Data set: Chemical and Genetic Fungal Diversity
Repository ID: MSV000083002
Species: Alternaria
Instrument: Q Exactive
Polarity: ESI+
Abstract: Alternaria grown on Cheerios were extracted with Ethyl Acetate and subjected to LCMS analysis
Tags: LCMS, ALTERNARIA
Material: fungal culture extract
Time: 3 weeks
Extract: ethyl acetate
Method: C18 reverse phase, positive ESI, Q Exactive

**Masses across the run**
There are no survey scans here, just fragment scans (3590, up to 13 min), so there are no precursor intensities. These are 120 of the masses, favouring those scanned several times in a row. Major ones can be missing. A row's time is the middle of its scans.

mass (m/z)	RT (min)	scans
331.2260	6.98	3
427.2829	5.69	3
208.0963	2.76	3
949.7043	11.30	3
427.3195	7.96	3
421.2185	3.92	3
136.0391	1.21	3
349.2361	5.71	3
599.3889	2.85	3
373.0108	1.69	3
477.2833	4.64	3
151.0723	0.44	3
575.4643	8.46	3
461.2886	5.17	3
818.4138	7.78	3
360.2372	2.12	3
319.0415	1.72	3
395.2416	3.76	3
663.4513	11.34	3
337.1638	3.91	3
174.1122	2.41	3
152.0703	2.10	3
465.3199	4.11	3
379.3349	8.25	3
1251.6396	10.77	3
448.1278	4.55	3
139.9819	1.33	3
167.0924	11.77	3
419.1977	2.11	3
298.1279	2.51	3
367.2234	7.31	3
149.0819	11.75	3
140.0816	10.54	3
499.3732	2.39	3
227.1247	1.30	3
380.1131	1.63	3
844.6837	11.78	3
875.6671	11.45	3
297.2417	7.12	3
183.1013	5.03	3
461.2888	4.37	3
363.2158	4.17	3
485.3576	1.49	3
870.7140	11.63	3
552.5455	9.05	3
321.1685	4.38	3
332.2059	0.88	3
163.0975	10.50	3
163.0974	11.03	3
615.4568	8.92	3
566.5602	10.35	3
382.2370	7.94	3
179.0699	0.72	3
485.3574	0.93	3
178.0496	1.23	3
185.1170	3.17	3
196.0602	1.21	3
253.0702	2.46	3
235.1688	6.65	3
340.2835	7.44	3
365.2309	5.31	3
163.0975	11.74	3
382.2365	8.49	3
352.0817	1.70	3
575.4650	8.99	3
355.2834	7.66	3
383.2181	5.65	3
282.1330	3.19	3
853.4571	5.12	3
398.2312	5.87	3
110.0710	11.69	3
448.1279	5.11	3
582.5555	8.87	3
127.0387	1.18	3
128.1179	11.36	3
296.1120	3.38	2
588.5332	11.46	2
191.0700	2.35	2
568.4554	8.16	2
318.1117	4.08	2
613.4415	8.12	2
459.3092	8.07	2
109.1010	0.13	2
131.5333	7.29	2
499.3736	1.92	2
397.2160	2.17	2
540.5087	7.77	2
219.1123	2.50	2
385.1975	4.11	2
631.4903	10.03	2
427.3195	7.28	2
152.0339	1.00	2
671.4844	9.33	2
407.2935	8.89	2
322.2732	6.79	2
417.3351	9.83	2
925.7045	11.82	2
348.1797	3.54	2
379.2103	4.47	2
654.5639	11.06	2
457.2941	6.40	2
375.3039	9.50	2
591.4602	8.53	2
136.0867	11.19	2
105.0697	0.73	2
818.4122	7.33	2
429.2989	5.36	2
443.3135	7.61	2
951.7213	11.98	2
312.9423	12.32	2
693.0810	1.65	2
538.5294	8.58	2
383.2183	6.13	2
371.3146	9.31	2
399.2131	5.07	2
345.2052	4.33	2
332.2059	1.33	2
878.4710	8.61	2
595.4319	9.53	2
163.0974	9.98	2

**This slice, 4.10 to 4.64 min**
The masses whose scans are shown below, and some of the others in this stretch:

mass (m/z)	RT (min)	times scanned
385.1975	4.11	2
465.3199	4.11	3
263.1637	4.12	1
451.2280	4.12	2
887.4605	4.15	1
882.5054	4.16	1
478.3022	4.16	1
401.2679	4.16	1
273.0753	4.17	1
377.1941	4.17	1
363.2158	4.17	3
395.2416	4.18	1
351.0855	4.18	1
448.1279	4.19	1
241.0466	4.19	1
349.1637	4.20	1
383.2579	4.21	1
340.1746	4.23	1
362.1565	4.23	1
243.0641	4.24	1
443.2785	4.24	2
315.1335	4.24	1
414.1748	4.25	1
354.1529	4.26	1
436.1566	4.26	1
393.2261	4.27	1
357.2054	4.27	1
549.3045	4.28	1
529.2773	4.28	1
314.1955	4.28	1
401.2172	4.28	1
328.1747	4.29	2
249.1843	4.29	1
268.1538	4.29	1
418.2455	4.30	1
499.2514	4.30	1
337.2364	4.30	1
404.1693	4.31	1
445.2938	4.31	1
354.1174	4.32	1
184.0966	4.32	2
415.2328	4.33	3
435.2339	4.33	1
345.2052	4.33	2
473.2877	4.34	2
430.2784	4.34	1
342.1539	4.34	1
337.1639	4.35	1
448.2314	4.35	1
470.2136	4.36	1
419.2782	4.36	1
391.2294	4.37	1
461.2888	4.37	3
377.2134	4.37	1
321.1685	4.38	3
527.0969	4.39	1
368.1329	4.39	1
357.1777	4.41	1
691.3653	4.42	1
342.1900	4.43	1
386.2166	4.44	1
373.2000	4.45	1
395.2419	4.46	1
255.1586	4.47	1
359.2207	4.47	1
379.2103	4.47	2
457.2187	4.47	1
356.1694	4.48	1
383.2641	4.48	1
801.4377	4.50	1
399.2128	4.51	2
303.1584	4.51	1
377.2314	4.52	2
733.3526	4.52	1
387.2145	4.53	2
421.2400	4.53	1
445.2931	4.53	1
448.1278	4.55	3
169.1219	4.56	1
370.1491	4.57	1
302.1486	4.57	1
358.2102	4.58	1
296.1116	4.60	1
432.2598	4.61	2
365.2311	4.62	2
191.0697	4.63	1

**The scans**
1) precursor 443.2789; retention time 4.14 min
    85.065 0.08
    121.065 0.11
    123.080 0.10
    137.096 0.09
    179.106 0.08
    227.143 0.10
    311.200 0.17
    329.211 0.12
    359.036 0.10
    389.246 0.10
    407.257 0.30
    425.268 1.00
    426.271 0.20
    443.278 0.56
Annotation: The ion is C27H39O5+. (p = 1.00).
Annotated peaks: 85.065 = C5H9O+; 121.065 = C8H9O+; 123.080 = C8H11O+; 137.096 = C9H13O+; 179.106 = C11H15O2+; 227.143 = C16H19O+; 311.200 = C21H27O2+ (C6H12O3 lost); 329.211 = C21H29O3+ (C6H10O2 lost); 389.246 = C27H33O2+ (3 H2O lost); 407.257 = C27H35O3+ (2 H2O lost); 425.268 = C27H37O4+ (H2O lost); 443.278 = precursor

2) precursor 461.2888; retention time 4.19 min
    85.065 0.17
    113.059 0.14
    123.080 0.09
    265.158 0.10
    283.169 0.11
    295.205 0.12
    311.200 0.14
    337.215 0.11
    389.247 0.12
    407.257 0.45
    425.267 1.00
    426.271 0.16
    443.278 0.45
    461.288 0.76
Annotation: The ion is C27H41O6+. (p = 1.00).
Annotated peaks: 85.065 = C5H9O+; 113.059 = C6H9O2+; 123.080 = C8H11O+; 283.169 = C19H23O2+ (C8H18O4 lost); 295.205 = C21H27O+ (C6H14O5 lost); 311.200 = C21H27O2+ (C6H14O4 lost); 389.247 = C27H33O2+; 407.257 = C27H35O3+ (3 H2O lost); 425.267 = C27H37O4+ (2 H2O lost); 443.278 = C27H39O5+ (H2O lost); 461.288 = precursor

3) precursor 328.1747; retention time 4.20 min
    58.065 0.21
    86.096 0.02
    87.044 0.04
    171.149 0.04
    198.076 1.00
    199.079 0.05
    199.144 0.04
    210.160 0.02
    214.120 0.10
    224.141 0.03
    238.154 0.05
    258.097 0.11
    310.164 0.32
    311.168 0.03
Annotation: Ion formula probably C16H26NO6+. (p = 0.79).
Annotated peaks: 58.065 = C3H8N+; 87.044 = C4H7O2+; 198.076 = C9H12NO4+ (C7H14O2 lost); 258.097 = C11H16NO6+ (C5H10 lost); 310.164 = C16H24NO5+ (H2O lost)

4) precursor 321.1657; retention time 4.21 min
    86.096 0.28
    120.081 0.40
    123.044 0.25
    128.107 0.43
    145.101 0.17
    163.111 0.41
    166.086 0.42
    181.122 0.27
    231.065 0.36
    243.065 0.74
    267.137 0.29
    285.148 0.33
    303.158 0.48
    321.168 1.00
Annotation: Reads as metal adduct ion. (p = 0.55)

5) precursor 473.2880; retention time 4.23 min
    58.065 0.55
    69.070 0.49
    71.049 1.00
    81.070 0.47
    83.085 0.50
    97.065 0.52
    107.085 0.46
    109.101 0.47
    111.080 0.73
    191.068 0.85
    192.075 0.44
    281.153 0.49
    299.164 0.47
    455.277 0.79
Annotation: The ion is C28H41O6+. (p = 0.98).
Annotated peaks: 69.070 = C5H9+; 71.049 = C4H7O+; 81.070 = C6H9+; 83.085 = C6H11+; 97.065 = C6H9O+; 107.085 = C8H11+; 109.101 = C8H13+; 111.080 = C7H11O+; 281.153 = C19H21O2+ (C9H20O4 lost); 299.164 = C19H23O3+ (C9H18O3 lost); 455.277 = C28H39O5+ (H2O lost)

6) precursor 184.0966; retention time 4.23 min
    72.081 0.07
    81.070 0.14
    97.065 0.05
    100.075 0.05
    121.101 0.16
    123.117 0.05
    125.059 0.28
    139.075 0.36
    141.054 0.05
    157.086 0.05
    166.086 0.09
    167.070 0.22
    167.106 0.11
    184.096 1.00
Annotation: Likely formula C9H13NO3 ([M+H]+, ion C9H14NO3+). (p = 0.93).
Candidates for C9H13NO3 [M+H]+, with the chance of each: 3-Aipta, CC(=O)C1=C(O)C(C(C)C)NC1=O: 0.20; not listed: 0.80
Annotated peaks: 72.081 = C4H10N+ (C5H4O3 lost); 81.070 = C6H9+ (C3H5NO3 lost); 97.065 = C6H9O+ (C3H5NO2 lost); 100.075 = C5H10NO+ (C4H4O2 lost); 125.059 = C7H9O2+ (C2H5NO lost); 139.075 = C8H11O2+ (CH3NO lost); 141.054 = C7H9O3+ (C2H5N lost); 157.086 = C8H13O3+ (HCN lost); 166.086 = C9H12NO2+ (H2O lost); 167.070 = C9H11O3+ (NH3 lost); 184.096 = precursor

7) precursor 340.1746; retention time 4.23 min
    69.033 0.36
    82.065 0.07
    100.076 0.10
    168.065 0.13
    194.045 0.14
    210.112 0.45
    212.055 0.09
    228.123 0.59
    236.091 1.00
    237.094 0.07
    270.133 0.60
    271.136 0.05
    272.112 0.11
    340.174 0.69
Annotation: Likely formula C17H25NO6 ([M+H]+, ion C17H26NO6+). (p = 0.79).
Annotated peaks: 69.033 = C4H5O+; 82.065 = C5H8N+; 100.076 = C5H10NO+; 168.065 = C8H10NO3+ (C9H16O3 lost); 194.045 = C9H8NO4+ (C8H18O2 lost); 210.112 = C11H16NO3+ (C6H10O3 lost); 212.055 = C9H10NO5+ (C8H16O lost); 228.123 = C11H18NO4+ (C6H8O2 lost); 236.091 = C12H14NO4+ (C5H12O2 lost); 270.133 = C13H20NO5+ (C4H6O lost); 272.112 = C12H18NO6+ (C5H8 lost); 340.174 = precursor

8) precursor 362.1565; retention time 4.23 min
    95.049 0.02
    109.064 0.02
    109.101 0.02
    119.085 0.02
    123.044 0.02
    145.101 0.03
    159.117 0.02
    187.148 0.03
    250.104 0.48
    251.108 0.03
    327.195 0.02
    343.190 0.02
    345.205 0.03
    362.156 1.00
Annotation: Elutes with scan 7, and the two masses fit one molecule, C17H25NO6, as [M+H]+ there and [M+Na]+ here. That would make the ion C17H25NNaO6+.
Annotated peaks: 109.064 = C7H9O+; 109.101 = C8H13+; 123.044 = C7H7O2+; 145.101 = C11H13+; 159.117 = C12H15+; 187.148 = C14H19+ (C3H6NNaO6 lost); 250.104 = C11H17NNaO4+ (C6H8O2 lost); 362.156 = precursor

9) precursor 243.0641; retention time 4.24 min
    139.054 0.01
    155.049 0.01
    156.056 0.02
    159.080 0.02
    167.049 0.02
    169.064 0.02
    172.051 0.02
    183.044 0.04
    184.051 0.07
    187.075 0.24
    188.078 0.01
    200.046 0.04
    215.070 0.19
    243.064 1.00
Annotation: The ion is C14H11O4+. (p = 1.00).
Annotated peaks: 139.054 = C11H7+ (C3H4O4 lost); 155.049 = C11H7O+ (C3H4O3 lost); 159.080 = C11H11O+ (C3O3 lost); 167.049 = C12H7O+ (C2H4O3 lost); 169.064 = C12H9O+ (C2H2O3 lost); 183.044 = C12H7O2+ (C2H4O2 lost); 184.051 = C12H8O2+•; 187.075 = C12H11O2+ (C2O2 lost); 200.046 = C12H8O3+•; 215.070 = C13H11O3+ (CO lost); 243.064 = precursor

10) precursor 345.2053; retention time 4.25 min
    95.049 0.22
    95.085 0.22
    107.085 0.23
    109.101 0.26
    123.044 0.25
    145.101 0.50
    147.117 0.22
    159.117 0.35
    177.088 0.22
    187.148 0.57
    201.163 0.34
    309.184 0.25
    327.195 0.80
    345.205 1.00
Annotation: The ion is C21H29O4+. (p = 1.00).
Annotated peaks: 95.049 = C6H7O+; 95.085 = C7H11+; 107.085 = C8H11+; 109.101 = C8H13+; 123.044 = C7H7O2+; 145.101 = C11H13+; 147.117 = C11H15+ (C10H14O4 lost); 159.117 = C12H15+ (C9H14O4 lost); 187.148 = C14H19+ (C7H10O4 lost); 201.163 = C15H21+ (C6H8O4 lost); 309.184 = C21H25O2+ (2 H2O lost); 327.195 = C21H27O3+ (H2O lost); 345.205 = precursor

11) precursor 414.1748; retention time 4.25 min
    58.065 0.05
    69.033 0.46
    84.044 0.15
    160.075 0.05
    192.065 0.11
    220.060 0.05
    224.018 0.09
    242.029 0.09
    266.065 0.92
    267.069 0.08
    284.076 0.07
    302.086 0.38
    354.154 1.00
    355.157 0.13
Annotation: Likely formula C19H27NO9 ([M+H]+, ion C19H28NO9+). (p = 0.85).
Annotated peaks: 58.065 = C3H8N+; 69.033 = C4H5O+; 84.044 = C4H6NO+; 160.075 = C10H10NO+; 192.065 = C10H10NO3+; 220.060 = C11H10NO4+ (C8H18O5 lost); 224.018 = C9H6NO6+ (C10H22O3 lost); 242.029 = C9H8NO7+ (C10H20O2 lost); 266.065 = C12H12NO6+ (C7H16O3 lost); 284.076 = C12H14NO7+ (C7H14O2 lost); 302.086 = C12H16NO8+ (C7H12O lost); 354.154 = C17H24NO7+ (C2H4O2 lost)

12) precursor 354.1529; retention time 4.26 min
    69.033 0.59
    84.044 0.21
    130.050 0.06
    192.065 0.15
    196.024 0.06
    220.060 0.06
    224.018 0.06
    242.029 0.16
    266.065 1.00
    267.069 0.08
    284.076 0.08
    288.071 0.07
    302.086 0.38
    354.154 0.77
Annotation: Small ions: 130.050 C5H8NO3+, 84.044 C4H6NO+, 69.033 C4H5O+. Commonly read as 84.044 (glutamate or glutamine fragment), though other structures fit. No confident formula. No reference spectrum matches.

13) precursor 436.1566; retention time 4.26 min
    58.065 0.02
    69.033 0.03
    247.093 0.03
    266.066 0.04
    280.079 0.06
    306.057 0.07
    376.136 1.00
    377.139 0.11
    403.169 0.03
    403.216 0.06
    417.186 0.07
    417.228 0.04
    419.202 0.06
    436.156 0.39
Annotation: Comes out with scan 11, and the two masses fit one molecule, C19H27NO9, as [M+H]+ there and [M+Na]+ here. That would make the ion C19H27NNaO9+.
Annotated peaks: 280.079 = C11H15NNaO6+ (C8H12O3 lost); 306.057 = C12H13NNaO7+ (C7H14O2 lost); 376.136 = C17H23NNaO7+ (C2H4O2 lost); 436.156 = precursor

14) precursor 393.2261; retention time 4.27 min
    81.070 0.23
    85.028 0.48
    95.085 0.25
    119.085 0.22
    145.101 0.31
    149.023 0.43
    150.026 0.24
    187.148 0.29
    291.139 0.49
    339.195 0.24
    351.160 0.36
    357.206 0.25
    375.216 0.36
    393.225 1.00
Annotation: Likely formula C22H32O6 ([M+H]+, ion C22H33O6+). (p = 0.89).
Annotated peaks: 81.070 = C6H9+; 85.028 = C4H5O2+; 95.085 = C7H11+; 119.085 = C9H11+; 145.101 = C11H13+; 149.023 = C8H5O3+; 187.148 = C14H19+; 339.195 = C22H27O3+ (3 H2O lost); 357.206 = C22H29O4+ (2 H2O lost); 375.216 = C22H31O5+ (H2O lost); 393.225 = precursor

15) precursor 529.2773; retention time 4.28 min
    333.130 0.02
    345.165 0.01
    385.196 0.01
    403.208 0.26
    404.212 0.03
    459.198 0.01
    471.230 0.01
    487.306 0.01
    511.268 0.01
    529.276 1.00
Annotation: Likely formula C28H42O8 ([M+Na]+, ion C28H42NaO8+). (p = 0.72).
Annotated peaks: 333.130 = C16H22NaO6+ (C12H20O2 lost); 403.208 = C21H32NaO6+ (C7H10O2 lost); 459.198 = C23H32NaO8+ (C5H10 lost); 529.276 = precursor

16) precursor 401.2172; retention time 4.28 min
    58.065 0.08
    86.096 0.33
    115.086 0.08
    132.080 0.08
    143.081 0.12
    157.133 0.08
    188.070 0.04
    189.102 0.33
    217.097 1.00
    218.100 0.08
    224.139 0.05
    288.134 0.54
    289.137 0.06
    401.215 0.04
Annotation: Tentatively CC(C)CC1NC(=O)C(C)NC(=O)CNC(=O)C(=Cc2ccccc2)N(C)C1=O or a related isomer (C21H28N4O4, [M+H]+). (p = 0.51). Likely class: Carboxylic acids and derivatives.
Candidates for C21H28N4O4 [M+H]+, with the chance of each: CC(C)CC1NC(=O)C(C)NC(=O)CNC(=O)C(=Cc2ccccc2)N(C)C1=O: 0.22; CCC(C)C1NC(=O)C(C)NC(=O)CNC(=O)C(=Cc2ccccc2)N(C)C1=O (in silico): 0.03; not listed: 0.75
Annotated peaks: 58.065 = C3H8N+; 86.096 = C5H12N+; 115.086 = C5H11N2O+; 132.080 = C9H10N+; 143.081 = C6H11N2O2+; 157.133 = C8H17N2O+; 189.102 = C11H13N2O+; 217.097 = C12H13N2O2+ (C9H16N2O2 lost); 224.139 = C11H18N3O2+ (C10H11NO2 lost); 288.134 = C15H18N3O3+ (C6H11NO lost); 401.215 = precursor

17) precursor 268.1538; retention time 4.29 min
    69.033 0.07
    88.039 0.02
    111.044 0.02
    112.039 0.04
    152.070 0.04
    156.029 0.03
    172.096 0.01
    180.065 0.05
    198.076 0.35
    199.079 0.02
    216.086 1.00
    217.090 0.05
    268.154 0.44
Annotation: Ion formula probably C14H22NO4+. Much of the strong signal is not assigned to this ion.

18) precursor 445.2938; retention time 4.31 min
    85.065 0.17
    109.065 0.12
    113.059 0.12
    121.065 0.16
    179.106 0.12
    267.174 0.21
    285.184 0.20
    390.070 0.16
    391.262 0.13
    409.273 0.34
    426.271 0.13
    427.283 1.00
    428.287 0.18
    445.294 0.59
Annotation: Likely formula C27H40O5 ([M+H]+, ion C27H41O5+). (p = 0.80). Likely class: Steroids and steroid derivatives.
Annotated peaks: 85.065 = C5H9O+; 109.065 = C7H9O+; 113.059 = C6H9O2+; 121.065 = C8H9O+; 179.106 = C11H15O2+; 267.174 = C19H23O+ (C8H18O4 lost); 285.184 = C19H25O2+ (C8H16O3 lost); 391.262 = C27H35O2+ (3 H2O lost); 409.273 = C27H37O3+ (2 H2O lost); 427.283 = C27H39O4+ (H2O lost); 445.294 = precursor

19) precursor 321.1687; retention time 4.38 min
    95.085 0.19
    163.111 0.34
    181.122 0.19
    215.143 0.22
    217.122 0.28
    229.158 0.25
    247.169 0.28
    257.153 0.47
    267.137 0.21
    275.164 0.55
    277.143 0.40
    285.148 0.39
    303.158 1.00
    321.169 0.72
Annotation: Likely formula C18H24O5 ([M+H]+, ion C18H25O5+). (p = 0.93).
Annotated peaks: 95.085 = C7H11+; 163.111 = C11H15O+ (C7H10O4 lost); 181.122 = C11H17O2+ (C7H8O3 lost); 215.143 = C15H19O+ (C3H6O4 lost); 217.122 = C14H17O2+ (C4H8O3 lost); 229.158 = C16H21O+ (C2H4O4 lost); 247.169 = C16H23O2+ (C2H2O3 lost); 257.153 = C17H21O2+ (CH2O2 + H2O lost); 267.137 = C18H19O2+ (3 H2O lost); 275.164 = C17H23O3+ (CH2O2 lost); 277.143 = C16H21O4+ (C2H4O lost); 285.148 = C18H21O3+ (2 H2O lost); 303.158 = C18H23O4+ (H2O lost); 321.169 = precursor

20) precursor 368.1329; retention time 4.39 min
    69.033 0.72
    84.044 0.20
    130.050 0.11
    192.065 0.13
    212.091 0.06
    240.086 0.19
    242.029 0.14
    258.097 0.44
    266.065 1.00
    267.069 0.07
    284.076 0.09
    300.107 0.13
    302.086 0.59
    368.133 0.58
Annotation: Likely formula C17H21NO8 ([M+H]+, ion C17H22NO8+). (p = 0.92).
Annotated peaks: 69.033 = C4H5O+; 84.044 = C4H6NO+; 130.050 = C5H8NO3+; 192.065 = C10H10NO3+ (C7H12O5 lost); 212.091 = C10H14NO4+ (C7H8O4 lost); 240.086 = C11H14NO5+ (C6H8O3 lost); 242.029 = C9H8NO7+ (C8H14O lost); 258.097 = C11H16NO6+ (C6H6O2 lost); 266.065 = C12H12NO6+ (C5H10O2 lost); 284.076 = C12H14NO7+ (C5H8O lost); 300.107 = C13H18NO7+ (C4H4O lost); 302.086 = C12H16NO8+ (C5H6 lost); 368.133 = precursor

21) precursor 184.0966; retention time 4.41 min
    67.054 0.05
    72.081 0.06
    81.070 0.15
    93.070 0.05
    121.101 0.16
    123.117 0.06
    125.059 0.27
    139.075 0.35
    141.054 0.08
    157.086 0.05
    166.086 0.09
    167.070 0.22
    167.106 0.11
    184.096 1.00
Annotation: Likely formula C9H13NO3 ([M+H]+, ion C9H14NO3+). (p = 0.93).
Candidates for C9H13NO3 [M+H]+, with the chance of each: 3-Aipta, CC(=O)C1=C(O)C(C(C)C)NC1=O: 0.10; not listed: 0.90
Annotated peaks: 67.054 = C5H7+ (C4H7NO3 lost); 72.081 = C4H10N+ (C5H4O3 lost); 81.070 = C6H9+ (C3H5NO3 lost); 93.070 = C7H9+ (C2H5NO3 lost); 125.059 = C7H9O2+ (C2H5NO lost); 139.075 = C8H11O2+ (CH3NO lost); 141.054 = C7H9O3+ (C2H5N lost); 157.086 = C8H13O3+ (HCN lost); 166.086 = C9H12NO2+ (H2O lost); 167.070 = C9H11O3+ (NH3 lost); 184.096 = precursor

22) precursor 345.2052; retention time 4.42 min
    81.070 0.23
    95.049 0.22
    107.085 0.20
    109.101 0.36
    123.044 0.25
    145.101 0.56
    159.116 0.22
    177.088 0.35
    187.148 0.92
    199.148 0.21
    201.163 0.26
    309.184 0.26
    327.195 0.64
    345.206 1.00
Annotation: The ion is C21H29O4+. (p = 1.00).
Annotated peaks: 81.070 = C6H9+; 95.049 = C6H7O+; 107.085 = C8H11+; 109.101 = C8H13+; 123.044 = C7H7O2+; 145.101 = C11H13+; 159.116 = C12H15+ (C9H14O4 lost); 187.148 = C14H19+ (C7H10O4 lost); 199.148 = C15H19+ (C6H10O4 lost); 201.163 = C15H21+ (C6H8O4 lost); 309.184 = C21H25O2+ (2 H2O lost); 327.195 = C21H27O3+ (H2O lost); 345.206 = precursor

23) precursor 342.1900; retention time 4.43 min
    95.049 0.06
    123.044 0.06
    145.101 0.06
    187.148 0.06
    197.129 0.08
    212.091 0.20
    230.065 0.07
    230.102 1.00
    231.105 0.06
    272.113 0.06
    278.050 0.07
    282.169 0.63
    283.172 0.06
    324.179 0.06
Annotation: The ion is C17H28NO6+. (p = 0.91).
Annotated peaks: 95.049 = C6H7O+; 123.044 = C7H7O2+; 145.101 = C11H13+ (C6H15NO6 lost); 187.148 = C14H19+ (C3H9NO6 lost); 212.091 = C10H14NO4+ (C7H14O2 lost); 230.065 = C9H12NO6+ (C8H16 lost); 230.102 = C10H16NO5+ (C7H12O lost); 272.113 = C12H18NO6+ (C5H10 lost); 282.169 = C15H24NO4+ (C2H4O2 lost)

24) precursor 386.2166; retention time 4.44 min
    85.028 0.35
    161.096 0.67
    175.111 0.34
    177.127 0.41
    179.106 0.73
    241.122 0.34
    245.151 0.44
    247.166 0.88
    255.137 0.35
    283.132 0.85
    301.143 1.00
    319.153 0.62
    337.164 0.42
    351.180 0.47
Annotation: Likely formula C19H28O7 ([M+NH4]+, ion C19H32NO7+). (p = 0.97).
Annotated peaks: 85.028 = C4H5O2+; 161.096 = C11H13O+; 175.111 = C12H15O+; 177.127 = C12H17O+; 179.106 = C11H15O2+; 241.122 = C16H17O2+; 255.137 = C17H19O2+; 283.132 = C18H19O3+; 301.143 = C18H21O4+; 319.153 = C18H23O5+; 337.164 = C18H25O6+; 351.180 = C19H27O6+ (H2O + NH3 lost)

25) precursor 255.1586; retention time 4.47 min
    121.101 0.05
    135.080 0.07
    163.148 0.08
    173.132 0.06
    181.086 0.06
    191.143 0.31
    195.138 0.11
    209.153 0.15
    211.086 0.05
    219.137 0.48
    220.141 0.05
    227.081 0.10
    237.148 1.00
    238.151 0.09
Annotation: Likely formula C14H22O4 ([M+H]+, ion C14H23O4+). (p = 0.99).
Annotated peaks: 135.080 = C9H11O+ (C5H12O3 lost); 163.148 = C12H19+ (C2H4O4 lost); 173.132 = C13H17+; 181.086 = C10H13O3+ (C4H10O lost); 191.143 = C13H19O+ (CH2O2 + H2O lost); 195.138 = C12H19O2+ (C2H4O2 lost); 209.153 = C13H21O2+ (CH2O2 lost); 219.137 = C14H19O2+ (2 H2O lost); 237.148 = C14H21O3+ (H2O lost)

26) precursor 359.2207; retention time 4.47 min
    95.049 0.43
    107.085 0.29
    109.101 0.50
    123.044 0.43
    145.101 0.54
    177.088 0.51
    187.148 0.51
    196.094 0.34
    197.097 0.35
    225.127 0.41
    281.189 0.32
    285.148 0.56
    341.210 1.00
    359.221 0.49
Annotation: The ion is C22H31O4+. (p = 1.00). Likely class: Prenol lipids.
Annotated peaks: 95.049 = C6H7O+; 107.085 = C8H11+; 109.101 = C8H13+; 123.044 = C7H7O2+; 145.101 = C11H13+; 187.148 = C14H19+ (C8H12O4 lost); 225.127 = C16H17O+ (C6H14O3 lost); 281.189 = C20H25O+ (C2H6O3 lost); 285.148 = C18H21O3+ (C4H10O lost); 341.210 = C22H29O3+ (H2O lost); 359.221 = precursor

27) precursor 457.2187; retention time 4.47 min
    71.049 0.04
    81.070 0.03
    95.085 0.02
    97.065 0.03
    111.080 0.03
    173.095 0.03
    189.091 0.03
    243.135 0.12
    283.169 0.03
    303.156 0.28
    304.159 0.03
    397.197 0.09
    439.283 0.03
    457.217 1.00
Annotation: Likely formula C24H34O7 ([M+Na]+, ion C24H34NaO7+). (p = 0.98).
Annotated peaks: 71.049 = C4H7O+; 81.070 = C6H9+; 95.085 = C7H11+; 97.065 = C6H9O+; 111.080 = C7H11O+; 173.095 = C12H13O+; 189.091 = C12H13O2+; 243.135 = C14H20NaO2+; 283.169 = C19H23O2+ (C5H11NaO5 lost); 303.156 = C16H24NaO4+ (C8H10O3 lost); 397.197 = C22H30NaO5+ (C2H4O2 lost); 457.217 = precursor

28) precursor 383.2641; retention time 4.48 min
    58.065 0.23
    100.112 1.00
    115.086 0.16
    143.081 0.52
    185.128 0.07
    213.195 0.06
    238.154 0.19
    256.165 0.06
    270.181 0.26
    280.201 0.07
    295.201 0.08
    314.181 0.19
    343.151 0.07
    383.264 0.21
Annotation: Likely formula C19H34N4O4 ([M+H]+, ion C19H35N4O4+). (p = 0.99). Likely class: Carboxylic acids and derivatives.
Annotated peaks: 58.065 = C3H8N+; 100.112 = C6H14N+; 115.086 = C5H11N2O+; 143.081 = C6H11N2O2+; 185.128 = C9H17N2O2+ (C10H18N2O2 lost); 213.195 = C12H25N2O+ (C7H10N2O3 lost); 238.154 = C12H20N3O2+ (C7H15NO2 lost); 256.165 = C12H22N3O3+ (C7H13NO lost); 270.181 = C13H24N3O3+ (C6H11NO lost); 280.201 = C15H26N3O2+ (C4H9NO2 lost); 295.201 = C16H27N2O3+ (C3H8N2O lost); 383.264 = precursor

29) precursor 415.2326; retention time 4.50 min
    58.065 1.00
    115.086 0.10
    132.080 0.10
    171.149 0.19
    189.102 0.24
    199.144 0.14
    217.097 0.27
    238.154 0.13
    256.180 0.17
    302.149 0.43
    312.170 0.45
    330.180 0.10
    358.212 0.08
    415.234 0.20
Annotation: Level 2: Tentoxin | C22H30N4O4 | [M+H]+ | CC(C)CC1NC(=O)C(C)N(C)C(=O)CNC(=O)C(=Cc2ccccc2)N(C)C1=O A positional isomer or stereoisomer could give the same spectrum. Belongs to Organic acids and derivatives / Carboxylic acids and derivatives.
Annotated peaks: 58.065 = C3H8N+; 115.086 = C5H11N2O+; 132.080 = C9H10N+; 171.149 = C9H19N2O+; 189.102 = C11H13N2O+; 199.144 = C10H19N2O2+; 217.097 = C12H13N2O2+ (C10H18N2O2 lost); 238.154 = C12H20N3O2+ (C10H11NO2 lost); 256.180 = C16H22N3+ (C6H9NO4 lost); 302.149 = C16H20N3O3+ (C6H11NO lost); 312.170 = C18H22N3O2+ (C4H9NO2 lost); 330.180 = C18H24N3O3+ (C4H7NO lost); 358.212 = C20H28N3O3+ (C2H3NO lost); 415.234 = precursor

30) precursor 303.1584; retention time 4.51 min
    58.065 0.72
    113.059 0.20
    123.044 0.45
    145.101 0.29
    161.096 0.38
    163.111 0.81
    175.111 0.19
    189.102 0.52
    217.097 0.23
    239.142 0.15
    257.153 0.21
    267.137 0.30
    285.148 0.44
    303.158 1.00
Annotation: The ion is C18H23O4+. (p = 1.00).
Annotated peaks: 113.059 = C6H9O2+ (C12H14O2 lost); 123.044 = C7H7O2+ (C11H16O2 lost); 145.101 = C11H13+ (C7H10O4 lost); 161.096 = C11H13O+ (C7H10O3 lost); 163.111 = C11H15O+ (C7H8O3 lost); 175.111 = C12H15O+ (C6H8O3 lost); 239.142 = C17H19O+ (CH2O2 + H2O lost); 257.153 = C17H21O2+ (CH2O2 lost); 267.137 = C18H19O2+ (2 H2O lost); 285.148 = C18H21O3+ (H2O lost); 303.158 = precursor

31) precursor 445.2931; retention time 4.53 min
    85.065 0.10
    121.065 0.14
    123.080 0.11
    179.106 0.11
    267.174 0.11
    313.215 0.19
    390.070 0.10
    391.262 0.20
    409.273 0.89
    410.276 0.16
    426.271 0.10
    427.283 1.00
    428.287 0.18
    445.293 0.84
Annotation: Likely formula C27H40O5 ([M+H]+, ion C27H41O5+). (p = 0.88).
Annotated peaks: 85.065 = C5H9O+; 121.065 = C8H9O+; 123.080 = C8H11O+; 179.106 = C11H15O2+; 267.174 = C19H23O+ (C8H18O4 lost); 313.215 = C21H29O2+ (C6H12O3 lost); 391.262 = C27H35O2+ (3 H2O lost); 409.273 = C27H37O3+ (2 H2O lost); 427.283 = C27H39O4+ (H2O lost); 445.293 = precursor

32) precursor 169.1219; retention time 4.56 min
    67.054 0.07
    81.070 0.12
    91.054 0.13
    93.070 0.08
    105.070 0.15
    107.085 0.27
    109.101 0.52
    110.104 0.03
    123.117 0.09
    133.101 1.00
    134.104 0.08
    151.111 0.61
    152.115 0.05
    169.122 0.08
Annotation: The ion is C10H17O2+. (p = 1.00). Likely class: Lactones.
Annotated peaks: 67.054 = C5H7+ (C5H10O2 lost); 81.070 = C6H9+ (C4H8O2 lost); 91.054 = C7H7+; 93.070 = C7H9+ (C3H8O2 lost); 105.070 = C8H9+; 107.085 = C8H11+ (C2H6O2 lost); 109.101 = C8H13+ (C2H4O2 lost); 123.117 = C9H15+ (CH2O2 lost); 133.101 = C10H13+ (2 H2O lost); 151.111 = C10H15O+ (H2O lost); 169.122 = precursor

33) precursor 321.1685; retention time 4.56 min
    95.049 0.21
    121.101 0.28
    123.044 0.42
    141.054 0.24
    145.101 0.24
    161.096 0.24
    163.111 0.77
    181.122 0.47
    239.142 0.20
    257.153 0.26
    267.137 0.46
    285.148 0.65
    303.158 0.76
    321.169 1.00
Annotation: The ion is C18H25O5+. (p = 1.00).
Annotated peaks: 95.049 = C6H7O+; 123.044 = C7H7O2+ (C11H18O3 lost); 141.054 = C7H9O3+ (C11H16O2 lost); 145.101 = C11H13+ (C7H12O5 lost); 161.096 = C11H13O+ (C7H12O4 lost); 163.111 = C11H15O+ (C7H10O4 lost); 181.122 = C11H17O2+ (C7H8O3 lost); 239.142 = C17H19O+; 257.153 = C17H21O2+ (CH2O2 + H2O lost); 267.137 = C18H19O2+ (3 H2O lost); 285.148 = C18H21O3+ (2 H2O lost); 303.158 = C18H23O4+ (H2O lost); 321.169 = precursor

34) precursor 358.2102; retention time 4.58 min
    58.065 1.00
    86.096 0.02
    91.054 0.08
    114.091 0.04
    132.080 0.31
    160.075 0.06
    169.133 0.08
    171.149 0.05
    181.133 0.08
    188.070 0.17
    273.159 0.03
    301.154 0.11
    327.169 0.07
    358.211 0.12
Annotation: Ion formula probably C20H28N3O3+. (p = 0.79).
Annotated peaks: 58.065 = C3H8N+; 91.054 = C7H7+; 114.091 = C6H12NO+; 132.080 = C9H10N+; 160.075 = C10H10NO+ (C10H18N2O2 lost); 169.133 = C9H17N2O+ (C11H11NO2 lost); 171.149 = C9H19N2O+ (C11H9NO2 lost); 181.133 = C10H17N2O+ (C10H11NO2 lost); 188.070 = C11H10NO2+ (C9H18N2O lost); 301.154 = C17H21N2O3+ (C3H7N lost); 327.169 = C19H23N2O3+ (CH5N lost); 358.211 = precursor

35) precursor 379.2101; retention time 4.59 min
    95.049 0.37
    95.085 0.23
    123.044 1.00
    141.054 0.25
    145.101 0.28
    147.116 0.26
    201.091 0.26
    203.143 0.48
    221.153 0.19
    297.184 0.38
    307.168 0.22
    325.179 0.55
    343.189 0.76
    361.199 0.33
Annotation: The ion is C21H31O6+. (p = 1.00).
Annotated peaks: 95.049 = C6H7O+; 95.085 = C7H11+; 123.044 = C7H7O2+; 141.054 = C7H9O3+; 145.101 = C11H13+; 147.116 = C11H15+; 201.091 = C13H13O2+ (C8H18O4 lost); 203.143 = C14H19O+ (C7H12O5 lost); 221.153 = C14H21O2+ (C7H10O4 lost); 297.184 = C20H25O2+; 307.168 = C21H23O2+; 325.179 = C21H25O3+ (3 H2O lost); 343.189 = C21H27O4+ (2 H2O lost)

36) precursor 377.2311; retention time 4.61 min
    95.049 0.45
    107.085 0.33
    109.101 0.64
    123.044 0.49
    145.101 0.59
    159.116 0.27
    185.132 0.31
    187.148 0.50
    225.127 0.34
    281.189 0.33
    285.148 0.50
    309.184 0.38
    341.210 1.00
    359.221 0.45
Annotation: The ion is C22H33O5+. (p = 1.00). Likely class: Prenol lipids.
Annotated peaks: 95.049 = C6H7O+; 107.085 = C8H11+; 109.101 = C8H13+; 123.044 = C7H7O2+; 145.101 = C11H13+; 159.116 = C12H15+; 185.132 = C14H17+ (C8H16O5 lost); 187.148 = C14H19+ (C8H14O5 lost); 281.189 = C20H25O+; 309.184 = C21H25O2+; 341.210 = C22H29O3+ (2 H2O lost); 359.221 = C22H31O4+ (H2O lost)

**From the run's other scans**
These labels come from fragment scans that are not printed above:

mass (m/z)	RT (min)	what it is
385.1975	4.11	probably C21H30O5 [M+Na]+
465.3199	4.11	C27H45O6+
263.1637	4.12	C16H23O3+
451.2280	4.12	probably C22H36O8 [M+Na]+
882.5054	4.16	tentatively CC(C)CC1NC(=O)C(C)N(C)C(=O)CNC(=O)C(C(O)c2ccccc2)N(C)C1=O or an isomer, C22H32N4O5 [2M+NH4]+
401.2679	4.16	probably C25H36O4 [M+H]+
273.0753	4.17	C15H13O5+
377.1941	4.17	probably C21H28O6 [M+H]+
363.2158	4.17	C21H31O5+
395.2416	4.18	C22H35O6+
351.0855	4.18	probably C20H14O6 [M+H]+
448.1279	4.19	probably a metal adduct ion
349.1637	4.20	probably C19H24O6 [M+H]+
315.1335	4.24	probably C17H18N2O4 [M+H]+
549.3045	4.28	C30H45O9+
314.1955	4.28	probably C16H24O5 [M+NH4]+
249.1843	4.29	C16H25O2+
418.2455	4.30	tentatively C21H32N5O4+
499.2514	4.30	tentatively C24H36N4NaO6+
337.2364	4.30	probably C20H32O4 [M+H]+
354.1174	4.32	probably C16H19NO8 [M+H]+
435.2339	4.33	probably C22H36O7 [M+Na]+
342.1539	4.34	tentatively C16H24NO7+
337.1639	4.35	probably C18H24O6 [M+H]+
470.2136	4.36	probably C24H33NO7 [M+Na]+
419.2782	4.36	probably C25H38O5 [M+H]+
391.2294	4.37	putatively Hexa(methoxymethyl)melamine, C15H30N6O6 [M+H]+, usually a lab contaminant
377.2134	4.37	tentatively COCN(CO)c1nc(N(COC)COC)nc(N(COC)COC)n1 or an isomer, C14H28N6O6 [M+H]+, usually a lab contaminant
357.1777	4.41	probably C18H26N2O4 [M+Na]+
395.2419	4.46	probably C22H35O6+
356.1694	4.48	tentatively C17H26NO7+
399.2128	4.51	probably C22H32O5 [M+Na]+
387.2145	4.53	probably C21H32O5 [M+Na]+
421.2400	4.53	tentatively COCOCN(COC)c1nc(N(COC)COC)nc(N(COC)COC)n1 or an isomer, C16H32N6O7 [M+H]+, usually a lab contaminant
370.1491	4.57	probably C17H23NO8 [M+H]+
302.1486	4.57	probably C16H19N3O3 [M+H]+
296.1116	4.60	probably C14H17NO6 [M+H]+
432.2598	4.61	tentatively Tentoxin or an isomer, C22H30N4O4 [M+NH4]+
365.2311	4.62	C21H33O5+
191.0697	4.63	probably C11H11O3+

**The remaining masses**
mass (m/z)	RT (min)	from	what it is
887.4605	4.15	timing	probably [2M+Na]+ of the molecule that gives 882.5054 (C22H32N4O5)
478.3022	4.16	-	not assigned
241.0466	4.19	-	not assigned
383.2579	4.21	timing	probably [M+H-H2O]+ of the molecule that gives 401.2679 (C25H36O4)
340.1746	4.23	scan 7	probably C17H25NO6 [M+H]+
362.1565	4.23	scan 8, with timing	probably [M+Na]+ of the molecule that gives 340.1746 (C17H25NO6)
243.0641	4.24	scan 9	C14H11O4+
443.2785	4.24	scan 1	C27H39O5+
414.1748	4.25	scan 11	probably C19H27NO9 [M+H]+
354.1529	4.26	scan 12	not assigned
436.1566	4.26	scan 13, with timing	probably [M+Na]+ of the molecule that gives 414.1748 (C19H27NO9)
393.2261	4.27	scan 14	probably C22H32O6 [M+H]+
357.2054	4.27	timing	probably [M+H-2H2O]+ of the molecule that gives 393.2261 (C22H32O6)
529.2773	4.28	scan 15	probably C28H42O8 [M+Na]+
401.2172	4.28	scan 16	tentatively CC(C)CC1NC(=O)C(C)NC(=O)CNC(=O)C(=Cc2ccccc2)N(C)C1=O or an isomer, C21H28N4O4 [M+H]+
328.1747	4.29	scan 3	tentatively C16H26NO6+
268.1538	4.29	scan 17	tentatively C14H22NO4+ (the spectrum may be mixed)
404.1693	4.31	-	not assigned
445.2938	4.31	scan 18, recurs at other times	probably C27H40O5 [M+H]+ (perhaps background, or a peak's tail)
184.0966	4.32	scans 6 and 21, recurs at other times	probably C9H13NO3 [M+H]+ (perhaps background, or a peak's tail)
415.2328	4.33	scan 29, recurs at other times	putatively Tentoxin or an isomer, C22H30N4O4 [M+H]+ (perhaps background, or a peak's tail)
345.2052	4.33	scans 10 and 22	C21H29O4+
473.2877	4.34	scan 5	C28H41O6+
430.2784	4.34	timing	probably [M+NH4]+ of the molecule that gives 435.2339 (C22H36O7)
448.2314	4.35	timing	probably [M+H]+ of the molecule that gives 470.2136 (C24H33NO7)
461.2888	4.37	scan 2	C27H41O6+
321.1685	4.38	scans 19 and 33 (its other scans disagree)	probably C18H24O5 [M+H]+
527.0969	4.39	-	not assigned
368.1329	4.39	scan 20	probably C17H21NO8 [M+H]+
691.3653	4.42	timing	probably [2M+Na]+ of the molecule that gives 357.1777 (C18H26N2O4)
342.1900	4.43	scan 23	C17H28NO6+
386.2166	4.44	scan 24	probably C19H28O7 [M+NH4]+
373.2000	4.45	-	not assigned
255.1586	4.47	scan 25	probably C14H22O4 [M+H]+
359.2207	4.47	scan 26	C22H31O4+
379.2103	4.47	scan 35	C21H31O6+
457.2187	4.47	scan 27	probably C24H34O7 [M+Na]+
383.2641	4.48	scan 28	probably C19H34N4O4 [M+H]+
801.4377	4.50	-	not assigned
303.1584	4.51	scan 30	C18H23O4+
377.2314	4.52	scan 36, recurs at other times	C22H33O5+ (perhaps background, or a peak's tail)
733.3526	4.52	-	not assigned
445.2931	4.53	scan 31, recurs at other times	probably C27H40O5 [M+H]+ (perhaps background, or a peak's tail)
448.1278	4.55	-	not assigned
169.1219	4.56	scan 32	C10H17O2+
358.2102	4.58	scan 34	tentatively C20H28N3O3+

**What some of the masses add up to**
- At 4.16 min, 2 masses probably come from one molecule, tentatively CC(C)CC1NC(=O)C(C)N(C)C(=O)CNC(=O)C(C(O)c2ccccc2)N(C)C1=O or an isomer (C22H32N4O5): 882.5054 [2M+NH4]+ and 887.4605 [2M+Na]+.
- At 4.16 min, 2 masses probably come from one molecule, C25H36O4: 401.2679 [M+H]+ and 383.2579 [M+H-H2O]+.
- At 4.23 min, 2 masses probably come from one molecule, C17H25NO6: 340.1746 [M+H]+ and 362.1565 [M+Na]+.
- At 4.25 min, 2 masses probably come from one molecule, C19H27NO9: 414.1748 [M+H]+ and 436.1566 [M+Na]+.
- At 4.27 min, 2 masses probably come from one molecule, C22H32O6: 393.2261 [M+H]+ and 357.2054 [M+H-2H2O]+.
- At 4.33 min, 2 masses probably come from one molecule, C22H36O7: 435.2339 [M+Na]+ and 430.2784 [M+NH4]+.
- At 4.36 min, 2 masses probably come from one molecule, C24H33NO7: 470.2136 [M+Na]+ and 448.2314 [M+H]+.
- At 4.41 min, 2 masses probably come from one molecule, C18H26N2O4: 357.1777 [M+Na]+ and 691.3653 [2M+Na]+.